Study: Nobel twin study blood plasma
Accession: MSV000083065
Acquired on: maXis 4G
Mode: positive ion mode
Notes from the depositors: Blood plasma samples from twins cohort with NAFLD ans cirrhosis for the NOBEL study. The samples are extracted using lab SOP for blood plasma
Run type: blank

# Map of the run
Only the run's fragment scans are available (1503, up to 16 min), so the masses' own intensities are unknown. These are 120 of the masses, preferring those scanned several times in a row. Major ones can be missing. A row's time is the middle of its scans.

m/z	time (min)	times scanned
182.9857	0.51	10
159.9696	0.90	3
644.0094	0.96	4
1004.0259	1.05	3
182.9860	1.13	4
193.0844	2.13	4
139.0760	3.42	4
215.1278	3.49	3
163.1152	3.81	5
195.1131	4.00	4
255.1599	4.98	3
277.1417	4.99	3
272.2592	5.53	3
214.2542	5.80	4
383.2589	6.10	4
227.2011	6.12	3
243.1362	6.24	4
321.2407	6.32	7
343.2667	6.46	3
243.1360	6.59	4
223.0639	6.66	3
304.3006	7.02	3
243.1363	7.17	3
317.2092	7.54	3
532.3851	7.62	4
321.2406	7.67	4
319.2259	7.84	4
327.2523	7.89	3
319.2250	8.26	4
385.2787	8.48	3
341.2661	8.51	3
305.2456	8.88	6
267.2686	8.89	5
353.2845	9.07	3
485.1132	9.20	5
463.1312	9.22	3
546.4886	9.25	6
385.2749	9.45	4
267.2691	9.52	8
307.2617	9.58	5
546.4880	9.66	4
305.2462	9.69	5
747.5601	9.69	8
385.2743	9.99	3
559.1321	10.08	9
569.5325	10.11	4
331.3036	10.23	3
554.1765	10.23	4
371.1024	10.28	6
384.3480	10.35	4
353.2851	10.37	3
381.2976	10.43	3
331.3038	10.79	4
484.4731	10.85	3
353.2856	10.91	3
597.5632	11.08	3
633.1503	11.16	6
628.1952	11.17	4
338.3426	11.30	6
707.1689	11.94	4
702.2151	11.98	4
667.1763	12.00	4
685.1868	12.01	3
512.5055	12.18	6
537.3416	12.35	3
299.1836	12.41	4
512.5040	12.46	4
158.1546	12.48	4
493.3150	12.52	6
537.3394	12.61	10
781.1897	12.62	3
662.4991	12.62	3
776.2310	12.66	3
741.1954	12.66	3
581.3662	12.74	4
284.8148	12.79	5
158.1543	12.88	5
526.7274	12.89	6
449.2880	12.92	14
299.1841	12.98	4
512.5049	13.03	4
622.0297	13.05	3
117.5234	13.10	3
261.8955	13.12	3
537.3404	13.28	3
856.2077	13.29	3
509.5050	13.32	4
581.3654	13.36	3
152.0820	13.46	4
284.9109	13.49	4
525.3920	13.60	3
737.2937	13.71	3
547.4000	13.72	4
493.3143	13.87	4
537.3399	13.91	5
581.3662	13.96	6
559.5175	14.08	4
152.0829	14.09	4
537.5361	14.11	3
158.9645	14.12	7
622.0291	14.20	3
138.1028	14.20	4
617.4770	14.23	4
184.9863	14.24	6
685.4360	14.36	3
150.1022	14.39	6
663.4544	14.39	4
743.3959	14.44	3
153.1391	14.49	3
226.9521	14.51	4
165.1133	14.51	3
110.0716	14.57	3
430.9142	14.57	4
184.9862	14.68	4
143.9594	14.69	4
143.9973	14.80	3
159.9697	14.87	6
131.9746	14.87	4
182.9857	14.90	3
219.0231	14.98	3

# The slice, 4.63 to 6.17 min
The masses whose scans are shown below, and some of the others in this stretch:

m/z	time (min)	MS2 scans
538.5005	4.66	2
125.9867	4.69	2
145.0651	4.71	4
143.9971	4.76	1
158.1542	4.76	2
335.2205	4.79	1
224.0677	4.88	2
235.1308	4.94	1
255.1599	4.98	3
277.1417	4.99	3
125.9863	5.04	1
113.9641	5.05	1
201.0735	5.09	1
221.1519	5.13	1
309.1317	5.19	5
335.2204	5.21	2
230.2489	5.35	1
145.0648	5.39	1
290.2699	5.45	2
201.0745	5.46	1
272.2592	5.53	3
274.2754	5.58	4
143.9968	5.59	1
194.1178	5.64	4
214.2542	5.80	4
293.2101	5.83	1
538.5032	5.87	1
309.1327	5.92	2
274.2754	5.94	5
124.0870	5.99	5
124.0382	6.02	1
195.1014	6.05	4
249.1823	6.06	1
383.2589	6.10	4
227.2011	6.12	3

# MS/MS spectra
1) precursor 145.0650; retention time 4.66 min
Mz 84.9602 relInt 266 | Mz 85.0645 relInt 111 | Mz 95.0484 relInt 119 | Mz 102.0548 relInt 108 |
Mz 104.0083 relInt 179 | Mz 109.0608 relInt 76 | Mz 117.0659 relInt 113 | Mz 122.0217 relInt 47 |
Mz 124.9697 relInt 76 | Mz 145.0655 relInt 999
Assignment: Best ion formula, uncertain: C10H9O+.

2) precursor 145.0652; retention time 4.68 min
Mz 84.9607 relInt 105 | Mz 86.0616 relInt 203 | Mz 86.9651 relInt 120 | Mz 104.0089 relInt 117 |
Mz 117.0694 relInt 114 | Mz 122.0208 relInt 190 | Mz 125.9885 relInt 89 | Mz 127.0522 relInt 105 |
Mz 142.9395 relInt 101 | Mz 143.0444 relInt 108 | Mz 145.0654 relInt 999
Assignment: C10H9O+; most likely C10H8O as [M+H]+. No structure assigned.

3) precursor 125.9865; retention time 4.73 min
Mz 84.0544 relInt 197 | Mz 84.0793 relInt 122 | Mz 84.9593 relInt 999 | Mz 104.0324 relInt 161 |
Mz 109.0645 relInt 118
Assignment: Likely inorganic or metal-containing ion. A better scan would help confirm this. (p = 0.77)

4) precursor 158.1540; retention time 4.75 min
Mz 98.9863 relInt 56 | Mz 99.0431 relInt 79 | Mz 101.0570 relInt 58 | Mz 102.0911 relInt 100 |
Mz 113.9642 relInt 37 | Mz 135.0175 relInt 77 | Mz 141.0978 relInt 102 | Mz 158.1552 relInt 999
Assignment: Best ion formula, uncertain: C9H20NO+.

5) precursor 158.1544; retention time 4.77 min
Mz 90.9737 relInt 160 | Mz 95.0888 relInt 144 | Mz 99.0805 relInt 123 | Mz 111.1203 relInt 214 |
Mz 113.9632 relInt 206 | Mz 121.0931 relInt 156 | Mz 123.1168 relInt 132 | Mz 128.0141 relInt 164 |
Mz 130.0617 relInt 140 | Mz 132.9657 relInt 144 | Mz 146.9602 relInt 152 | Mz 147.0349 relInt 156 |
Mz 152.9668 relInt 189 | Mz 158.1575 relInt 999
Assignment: Precursor loses H2O + NH3 to 123.1168, C3H9N to 99.0805. Fragments with one fitting formula: 99.0805 C6H11O+. No formula scored well. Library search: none.

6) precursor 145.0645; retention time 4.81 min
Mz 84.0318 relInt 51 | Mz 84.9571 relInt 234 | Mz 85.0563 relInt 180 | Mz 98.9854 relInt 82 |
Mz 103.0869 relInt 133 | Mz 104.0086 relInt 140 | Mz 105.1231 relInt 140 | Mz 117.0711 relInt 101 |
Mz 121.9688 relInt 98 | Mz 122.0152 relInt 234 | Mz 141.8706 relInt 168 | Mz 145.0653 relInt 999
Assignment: Best ion formula, uncertain: C10H9O+. A better scan would help confirm this.

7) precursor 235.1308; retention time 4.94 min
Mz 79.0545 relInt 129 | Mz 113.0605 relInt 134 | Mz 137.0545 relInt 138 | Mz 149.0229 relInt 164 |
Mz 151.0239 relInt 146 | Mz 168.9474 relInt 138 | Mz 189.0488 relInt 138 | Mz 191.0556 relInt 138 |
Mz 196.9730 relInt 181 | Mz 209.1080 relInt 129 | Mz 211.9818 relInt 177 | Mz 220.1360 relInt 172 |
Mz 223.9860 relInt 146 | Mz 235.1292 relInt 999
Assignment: The ion is C12H20NaO3+. Another ion of the same compound would help confirm this. Much of the strong signal is not assigned to this ion.

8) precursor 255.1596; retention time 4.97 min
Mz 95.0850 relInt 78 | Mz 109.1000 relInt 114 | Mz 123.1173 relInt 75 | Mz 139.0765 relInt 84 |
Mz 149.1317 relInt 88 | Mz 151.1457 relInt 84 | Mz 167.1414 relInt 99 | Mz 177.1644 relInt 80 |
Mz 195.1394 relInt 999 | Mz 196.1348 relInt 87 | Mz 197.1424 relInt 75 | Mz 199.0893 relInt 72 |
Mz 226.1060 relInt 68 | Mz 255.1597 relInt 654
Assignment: Best ion formula, uncertain: C14H23O4+.

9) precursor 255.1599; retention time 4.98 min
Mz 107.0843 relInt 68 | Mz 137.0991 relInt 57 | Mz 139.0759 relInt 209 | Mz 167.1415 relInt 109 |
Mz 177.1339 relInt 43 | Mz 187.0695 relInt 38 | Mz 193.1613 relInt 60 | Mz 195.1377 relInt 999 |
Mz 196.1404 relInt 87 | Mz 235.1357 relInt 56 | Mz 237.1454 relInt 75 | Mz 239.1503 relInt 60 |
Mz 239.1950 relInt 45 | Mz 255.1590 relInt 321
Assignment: Best ion formula, uncertain: C14H23O4+. (p = 0.81).
Peaks: 139.0759 C8H11O2+ | 195.1377 C12H19O2+ (loss of C2H4O2) | 255.1590 precursor

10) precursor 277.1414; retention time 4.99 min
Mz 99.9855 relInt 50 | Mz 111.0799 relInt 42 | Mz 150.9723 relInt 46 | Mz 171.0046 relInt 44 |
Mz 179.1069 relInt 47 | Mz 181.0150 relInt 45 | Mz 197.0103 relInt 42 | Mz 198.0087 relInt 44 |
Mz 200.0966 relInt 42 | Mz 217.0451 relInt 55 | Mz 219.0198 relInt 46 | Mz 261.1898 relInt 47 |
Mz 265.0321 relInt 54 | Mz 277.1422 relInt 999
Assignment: Best ion formula, uncertain: C14H22NaO4+. Another ion of the same compound would help confirm this.

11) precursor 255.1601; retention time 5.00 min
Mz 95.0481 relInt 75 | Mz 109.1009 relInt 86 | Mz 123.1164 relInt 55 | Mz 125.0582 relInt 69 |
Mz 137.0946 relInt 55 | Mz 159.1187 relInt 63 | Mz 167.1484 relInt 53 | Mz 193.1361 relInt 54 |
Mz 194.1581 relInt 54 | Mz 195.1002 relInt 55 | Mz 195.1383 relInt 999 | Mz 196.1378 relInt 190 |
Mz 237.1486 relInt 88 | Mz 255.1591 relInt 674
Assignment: The ion is C14H23O4+. A better scan would help confirm this. (p = 0.92).
Peaks: 109.1009 C8H13+ | 123.1164 C9H15+ | 195.1383 C12H19O2+ (loss of C2H4O2) | 237.1486 C14H21O3+ (loss of H2O) | 255.1591 precursor

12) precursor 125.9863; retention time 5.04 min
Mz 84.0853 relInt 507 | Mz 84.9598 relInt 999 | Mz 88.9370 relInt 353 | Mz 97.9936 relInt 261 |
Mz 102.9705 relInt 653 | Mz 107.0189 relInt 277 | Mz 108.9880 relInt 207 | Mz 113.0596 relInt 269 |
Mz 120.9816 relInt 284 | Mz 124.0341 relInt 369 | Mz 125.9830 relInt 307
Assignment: Likely inorganic or metal-containing ion. A better scan would help confirm this. (p = 0.77)

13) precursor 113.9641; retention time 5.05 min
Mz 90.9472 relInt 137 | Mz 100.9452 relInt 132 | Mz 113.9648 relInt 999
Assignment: Reads as iron adduct ion (FeC2H4NO+). (p = 0.96)

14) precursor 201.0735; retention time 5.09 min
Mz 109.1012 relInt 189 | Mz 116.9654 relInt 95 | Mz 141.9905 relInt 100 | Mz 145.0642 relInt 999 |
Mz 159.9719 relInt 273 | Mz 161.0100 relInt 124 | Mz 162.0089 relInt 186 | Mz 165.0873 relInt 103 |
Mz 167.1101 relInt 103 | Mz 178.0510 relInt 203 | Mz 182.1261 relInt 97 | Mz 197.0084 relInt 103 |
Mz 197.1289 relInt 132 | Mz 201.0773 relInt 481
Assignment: No formula scored well. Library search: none.

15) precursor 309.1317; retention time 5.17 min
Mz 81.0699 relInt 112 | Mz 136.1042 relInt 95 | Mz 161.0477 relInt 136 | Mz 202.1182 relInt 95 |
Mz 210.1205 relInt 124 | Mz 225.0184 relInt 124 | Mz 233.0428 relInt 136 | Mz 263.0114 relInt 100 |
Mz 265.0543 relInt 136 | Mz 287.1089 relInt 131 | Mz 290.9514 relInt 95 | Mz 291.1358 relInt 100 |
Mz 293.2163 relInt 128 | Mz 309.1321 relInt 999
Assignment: Best ion formula, uncertain: C16H21O6+. The call may need more than this one scan.

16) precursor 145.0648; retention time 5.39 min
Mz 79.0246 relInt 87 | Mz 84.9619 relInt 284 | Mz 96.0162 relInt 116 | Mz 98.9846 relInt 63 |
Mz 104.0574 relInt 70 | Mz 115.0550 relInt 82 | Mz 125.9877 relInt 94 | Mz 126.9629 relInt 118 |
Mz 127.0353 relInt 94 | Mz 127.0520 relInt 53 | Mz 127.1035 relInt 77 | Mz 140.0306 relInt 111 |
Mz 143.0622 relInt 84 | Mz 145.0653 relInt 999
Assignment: Best ion formula, uncertain: C10H9O+.

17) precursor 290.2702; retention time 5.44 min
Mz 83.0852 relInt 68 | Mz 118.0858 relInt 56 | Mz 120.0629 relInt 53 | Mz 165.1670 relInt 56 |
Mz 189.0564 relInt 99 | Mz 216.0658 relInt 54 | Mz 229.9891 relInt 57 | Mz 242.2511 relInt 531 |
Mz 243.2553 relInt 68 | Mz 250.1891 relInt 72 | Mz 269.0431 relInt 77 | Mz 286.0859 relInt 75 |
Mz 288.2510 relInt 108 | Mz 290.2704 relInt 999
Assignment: Best ion formula, uncertain: C16H36NO3+. A better scan would help confirm this.

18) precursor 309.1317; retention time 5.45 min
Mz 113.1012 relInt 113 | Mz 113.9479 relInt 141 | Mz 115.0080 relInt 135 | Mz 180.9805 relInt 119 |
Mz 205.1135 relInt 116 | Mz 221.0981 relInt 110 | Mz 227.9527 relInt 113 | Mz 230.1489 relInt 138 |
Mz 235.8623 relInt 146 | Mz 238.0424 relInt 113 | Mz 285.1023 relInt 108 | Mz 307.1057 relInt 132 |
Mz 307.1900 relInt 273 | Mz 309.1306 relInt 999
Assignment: Best ion formula, uncertain: C14H22NaO6+. Another ion of the same compound would help confirm this. Much of the strong signal is not assigned to this ion.

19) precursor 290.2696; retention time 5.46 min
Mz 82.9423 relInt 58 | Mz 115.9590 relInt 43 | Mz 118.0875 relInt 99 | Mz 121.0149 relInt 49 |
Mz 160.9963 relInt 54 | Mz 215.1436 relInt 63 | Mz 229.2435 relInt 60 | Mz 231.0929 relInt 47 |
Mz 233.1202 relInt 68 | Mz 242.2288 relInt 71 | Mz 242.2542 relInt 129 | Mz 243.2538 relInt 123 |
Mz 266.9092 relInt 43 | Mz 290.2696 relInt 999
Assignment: Best ion formula, uncertain: C16H36NO3+. A better scan would help confirm this.

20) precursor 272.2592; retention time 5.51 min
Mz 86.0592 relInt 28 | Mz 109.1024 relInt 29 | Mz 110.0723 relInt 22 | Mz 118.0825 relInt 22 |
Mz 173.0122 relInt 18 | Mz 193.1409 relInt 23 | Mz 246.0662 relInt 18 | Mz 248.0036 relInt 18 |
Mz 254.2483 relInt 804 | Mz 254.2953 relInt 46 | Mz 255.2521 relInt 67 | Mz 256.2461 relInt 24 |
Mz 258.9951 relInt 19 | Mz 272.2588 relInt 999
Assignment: C16H34NO2+; most likely C16H33NO2 as [M+H]+. No structure assigned. (p = 0.74).
Chance of each structure for C16H33NO2 [M+H]+: 3-dehydrohexadecasphinganine, CCCCCCCCCCCCCC(=O)C(N)CO 0.13 | none of these 0.87
Peaks: 254.2483 C16H32NO+ (loss of H2O) | 272.2588 precursor

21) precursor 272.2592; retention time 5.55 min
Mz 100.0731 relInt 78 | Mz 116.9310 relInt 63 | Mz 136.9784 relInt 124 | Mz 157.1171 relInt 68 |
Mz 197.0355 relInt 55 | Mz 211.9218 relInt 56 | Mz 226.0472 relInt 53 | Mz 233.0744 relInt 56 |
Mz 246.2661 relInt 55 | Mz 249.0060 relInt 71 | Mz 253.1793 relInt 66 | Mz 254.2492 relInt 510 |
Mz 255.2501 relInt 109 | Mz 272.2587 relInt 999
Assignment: Best ion formula, uncertain: C16H34NO2+.

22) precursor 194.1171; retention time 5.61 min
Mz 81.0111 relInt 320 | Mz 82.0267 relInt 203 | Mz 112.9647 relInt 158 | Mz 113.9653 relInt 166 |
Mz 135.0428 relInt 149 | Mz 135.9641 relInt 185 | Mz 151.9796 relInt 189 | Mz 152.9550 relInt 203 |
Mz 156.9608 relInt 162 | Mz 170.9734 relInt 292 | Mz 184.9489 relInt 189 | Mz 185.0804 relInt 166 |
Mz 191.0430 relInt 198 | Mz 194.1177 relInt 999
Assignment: Best ion formula, uncertain: C11H16NO2+. A better scan would help confirm this. Much of the strong signal is not assigned to this ion.

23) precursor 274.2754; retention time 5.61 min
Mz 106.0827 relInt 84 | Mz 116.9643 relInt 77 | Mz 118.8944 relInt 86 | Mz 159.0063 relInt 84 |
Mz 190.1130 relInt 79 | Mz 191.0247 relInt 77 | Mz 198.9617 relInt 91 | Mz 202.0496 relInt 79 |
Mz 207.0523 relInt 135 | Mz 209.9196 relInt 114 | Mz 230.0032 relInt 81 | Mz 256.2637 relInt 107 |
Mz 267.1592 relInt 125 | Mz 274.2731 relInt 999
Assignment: Best ion formula, uncertain: C16H36NO2+. A better scan would help confirm this.

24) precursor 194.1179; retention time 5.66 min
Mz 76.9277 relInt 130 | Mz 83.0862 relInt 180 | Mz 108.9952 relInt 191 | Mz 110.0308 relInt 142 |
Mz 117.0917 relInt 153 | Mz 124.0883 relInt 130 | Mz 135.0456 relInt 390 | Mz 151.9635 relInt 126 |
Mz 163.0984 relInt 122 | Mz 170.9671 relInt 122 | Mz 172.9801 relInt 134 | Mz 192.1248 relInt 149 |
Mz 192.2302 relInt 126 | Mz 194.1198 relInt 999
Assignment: Fragments with one fitting formula: 83.0862 C6H11+. No formula scored well. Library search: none.

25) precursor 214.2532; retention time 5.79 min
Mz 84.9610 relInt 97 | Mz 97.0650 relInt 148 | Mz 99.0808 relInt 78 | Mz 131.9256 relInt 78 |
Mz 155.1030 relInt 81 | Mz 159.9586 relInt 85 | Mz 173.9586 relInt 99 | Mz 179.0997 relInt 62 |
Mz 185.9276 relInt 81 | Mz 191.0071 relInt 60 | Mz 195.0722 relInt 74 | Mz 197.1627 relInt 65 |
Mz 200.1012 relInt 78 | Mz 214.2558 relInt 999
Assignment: No formula scored well. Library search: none.

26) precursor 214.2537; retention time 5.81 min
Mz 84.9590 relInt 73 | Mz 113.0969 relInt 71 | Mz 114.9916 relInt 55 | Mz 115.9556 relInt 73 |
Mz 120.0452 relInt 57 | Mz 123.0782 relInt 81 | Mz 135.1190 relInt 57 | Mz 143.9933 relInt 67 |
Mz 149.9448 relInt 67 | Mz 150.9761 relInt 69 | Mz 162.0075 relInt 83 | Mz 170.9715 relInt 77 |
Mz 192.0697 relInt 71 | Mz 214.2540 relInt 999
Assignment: Best ion formula, uncertain: C14H32N+. A better scan would help confirm this.

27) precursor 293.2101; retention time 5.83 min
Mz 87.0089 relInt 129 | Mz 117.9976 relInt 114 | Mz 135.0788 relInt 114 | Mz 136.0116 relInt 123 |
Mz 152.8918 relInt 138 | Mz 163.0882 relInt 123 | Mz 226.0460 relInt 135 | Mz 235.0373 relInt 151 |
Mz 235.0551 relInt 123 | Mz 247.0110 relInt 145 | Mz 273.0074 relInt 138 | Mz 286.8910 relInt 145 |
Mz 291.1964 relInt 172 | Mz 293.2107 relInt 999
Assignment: Best ion formula, uncertain: C18H29O3+. The call may need more than this one scan.

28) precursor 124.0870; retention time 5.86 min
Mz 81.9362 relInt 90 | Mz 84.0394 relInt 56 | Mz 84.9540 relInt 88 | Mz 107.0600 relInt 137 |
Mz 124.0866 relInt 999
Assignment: C6H10N3+; most likely C6H9N3 as [M+H]+. No structure assigned.

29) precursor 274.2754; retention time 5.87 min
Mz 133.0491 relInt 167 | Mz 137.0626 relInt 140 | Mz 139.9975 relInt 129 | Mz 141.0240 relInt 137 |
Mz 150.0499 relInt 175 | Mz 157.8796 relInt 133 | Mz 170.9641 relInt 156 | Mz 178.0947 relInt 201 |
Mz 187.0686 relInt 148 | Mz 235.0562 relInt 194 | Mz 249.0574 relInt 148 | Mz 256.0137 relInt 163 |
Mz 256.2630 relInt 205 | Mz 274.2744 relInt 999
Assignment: Best ion formula, uncertain: C16H36NO2+. A better scan would help confirm this. Much of the strong signal is not assigned to this ion.

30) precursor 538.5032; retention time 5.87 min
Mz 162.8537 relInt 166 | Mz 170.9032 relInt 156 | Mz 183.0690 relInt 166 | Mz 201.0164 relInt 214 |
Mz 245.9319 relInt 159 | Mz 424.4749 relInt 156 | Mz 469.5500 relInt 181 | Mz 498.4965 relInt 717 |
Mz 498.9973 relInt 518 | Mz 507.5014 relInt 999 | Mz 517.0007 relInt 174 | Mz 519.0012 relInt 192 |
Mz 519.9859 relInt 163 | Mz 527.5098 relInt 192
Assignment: Likely inorganic or metal-containing ion. (p = 0.65)

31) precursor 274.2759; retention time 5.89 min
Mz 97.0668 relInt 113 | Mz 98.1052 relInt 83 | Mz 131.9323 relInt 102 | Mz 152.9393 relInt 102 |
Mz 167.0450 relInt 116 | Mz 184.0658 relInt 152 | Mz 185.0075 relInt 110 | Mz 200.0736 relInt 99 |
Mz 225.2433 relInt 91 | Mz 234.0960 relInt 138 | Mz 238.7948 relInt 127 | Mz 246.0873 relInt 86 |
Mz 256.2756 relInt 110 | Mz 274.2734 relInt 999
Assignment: Best ion formula, uncertain: C16H36NO2+. A better scan would help confirm this.

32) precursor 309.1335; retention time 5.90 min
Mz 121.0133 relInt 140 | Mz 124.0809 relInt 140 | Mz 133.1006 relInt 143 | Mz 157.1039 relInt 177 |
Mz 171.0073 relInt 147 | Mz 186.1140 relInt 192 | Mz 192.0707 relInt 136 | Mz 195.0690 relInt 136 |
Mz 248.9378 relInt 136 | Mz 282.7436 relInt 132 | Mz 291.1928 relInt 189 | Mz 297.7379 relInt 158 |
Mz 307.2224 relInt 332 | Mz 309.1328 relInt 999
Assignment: Precursor loses C6H8O6 to 133.1006. Fragments with one fitting formula: 133.1006 C10H13+. No formula scored well. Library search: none.

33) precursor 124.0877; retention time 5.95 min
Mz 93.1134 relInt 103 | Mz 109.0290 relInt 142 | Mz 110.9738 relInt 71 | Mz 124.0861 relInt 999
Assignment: Best ion formula, uncertain: C6H10N3+. A better scan would help confirm this.

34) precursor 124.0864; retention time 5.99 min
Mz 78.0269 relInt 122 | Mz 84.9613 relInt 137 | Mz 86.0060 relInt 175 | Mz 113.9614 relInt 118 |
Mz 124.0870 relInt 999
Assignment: The ion is C6H10N3+. A better scan would help confirm this.

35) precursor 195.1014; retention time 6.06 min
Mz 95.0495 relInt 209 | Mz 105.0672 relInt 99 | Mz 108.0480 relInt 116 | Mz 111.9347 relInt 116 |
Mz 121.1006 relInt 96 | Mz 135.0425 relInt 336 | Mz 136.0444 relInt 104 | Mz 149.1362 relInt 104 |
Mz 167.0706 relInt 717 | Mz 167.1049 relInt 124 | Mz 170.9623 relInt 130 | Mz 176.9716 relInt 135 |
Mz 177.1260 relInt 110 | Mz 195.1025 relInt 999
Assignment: C11H15O3+; most likely C11H14O3 as [M+H]+. No structure assigned.

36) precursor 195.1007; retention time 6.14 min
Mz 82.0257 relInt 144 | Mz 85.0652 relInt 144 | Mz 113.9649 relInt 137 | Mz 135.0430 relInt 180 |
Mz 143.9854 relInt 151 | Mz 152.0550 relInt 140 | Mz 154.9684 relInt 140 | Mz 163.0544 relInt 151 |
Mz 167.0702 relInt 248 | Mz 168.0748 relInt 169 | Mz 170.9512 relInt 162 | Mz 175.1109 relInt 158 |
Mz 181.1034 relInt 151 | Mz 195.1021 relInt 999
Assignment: The ion is C11H15O3+. A better scan would help confirm this. Much of the strong signal is not assigned to this ion.

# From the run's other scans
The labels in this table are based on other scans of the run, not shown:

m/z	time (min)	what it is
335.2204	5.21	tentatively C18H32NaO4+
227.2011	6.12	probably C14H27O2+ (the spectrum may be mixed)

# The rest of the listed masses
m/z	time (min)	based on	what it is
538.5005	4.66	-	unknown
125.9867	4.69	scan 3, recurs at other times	probably an inorganic or metal-containing ion (perhaps background, or a peak's tail)
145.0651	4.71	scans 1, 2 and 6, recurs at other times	probably C10H8O [M+H]+ (perhaps background, or a peak's tail)
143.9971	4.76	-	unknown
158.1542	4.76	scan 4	tentatively C9H20NO+
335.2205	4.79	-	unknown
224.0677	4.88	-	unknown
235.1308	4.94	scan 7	probably C12H20NaO3+ (the spectrum may be mixed)
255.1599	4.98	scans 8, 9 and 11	tentatively C14H23O4+
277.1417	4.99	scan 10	tentatively C14H22NaO4+
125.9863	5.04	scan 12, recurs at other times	probably an inorganic or metal-containing ion (perhaps background, or a peak's tail)
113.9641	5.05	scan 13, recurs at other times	probably an iron adduct ion (perhaps background, or a peak's tail)
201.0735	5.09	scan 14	unknown
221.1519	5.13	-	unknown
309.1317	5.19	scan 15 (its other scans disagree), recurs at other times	tentatively C16H21O6+ (perhaps background, or a peak's tail)
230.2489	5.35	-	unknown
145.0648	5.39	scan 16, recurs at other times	tentatively C10H9O+ (perhaps background, or a peak's tail)
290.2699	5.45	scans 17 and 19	tentatively C16H36NO3+
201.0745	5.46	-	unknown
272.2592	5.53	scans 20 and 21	probably C16H33NO2 [M+H]+
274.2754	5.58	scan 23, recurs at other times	tentatively C16H36NO2+ (perhaps background, or a peak's tail)
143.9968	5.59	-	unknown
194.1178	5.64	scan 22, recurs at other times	tentatively C11H16NO2+ (the spectrum may be mixed) (perhaps background, or a peak's tail)
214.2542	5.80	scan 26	tentatively C14H32N+
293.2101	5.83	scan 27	tentatively C18H29O3+
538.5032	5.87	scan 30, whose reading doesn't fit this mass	unknown
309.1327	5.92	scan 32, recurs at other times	unknown (perhaps background, or a peak's tail)
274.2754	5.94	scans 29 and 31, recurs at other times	tentatively C16H36NO2+ (the spectrum may be mixed) (perhaps background, or a peak's tail)
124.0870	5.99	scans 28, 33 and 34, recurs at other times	probably C6H9N3 [M+H]+ (perhaps background, or a peak's tail)
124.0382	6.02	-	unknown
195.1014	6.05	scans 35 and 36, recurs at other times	probably C11H14O3 [M+H]+ (perhaps background, or a peak's tail)
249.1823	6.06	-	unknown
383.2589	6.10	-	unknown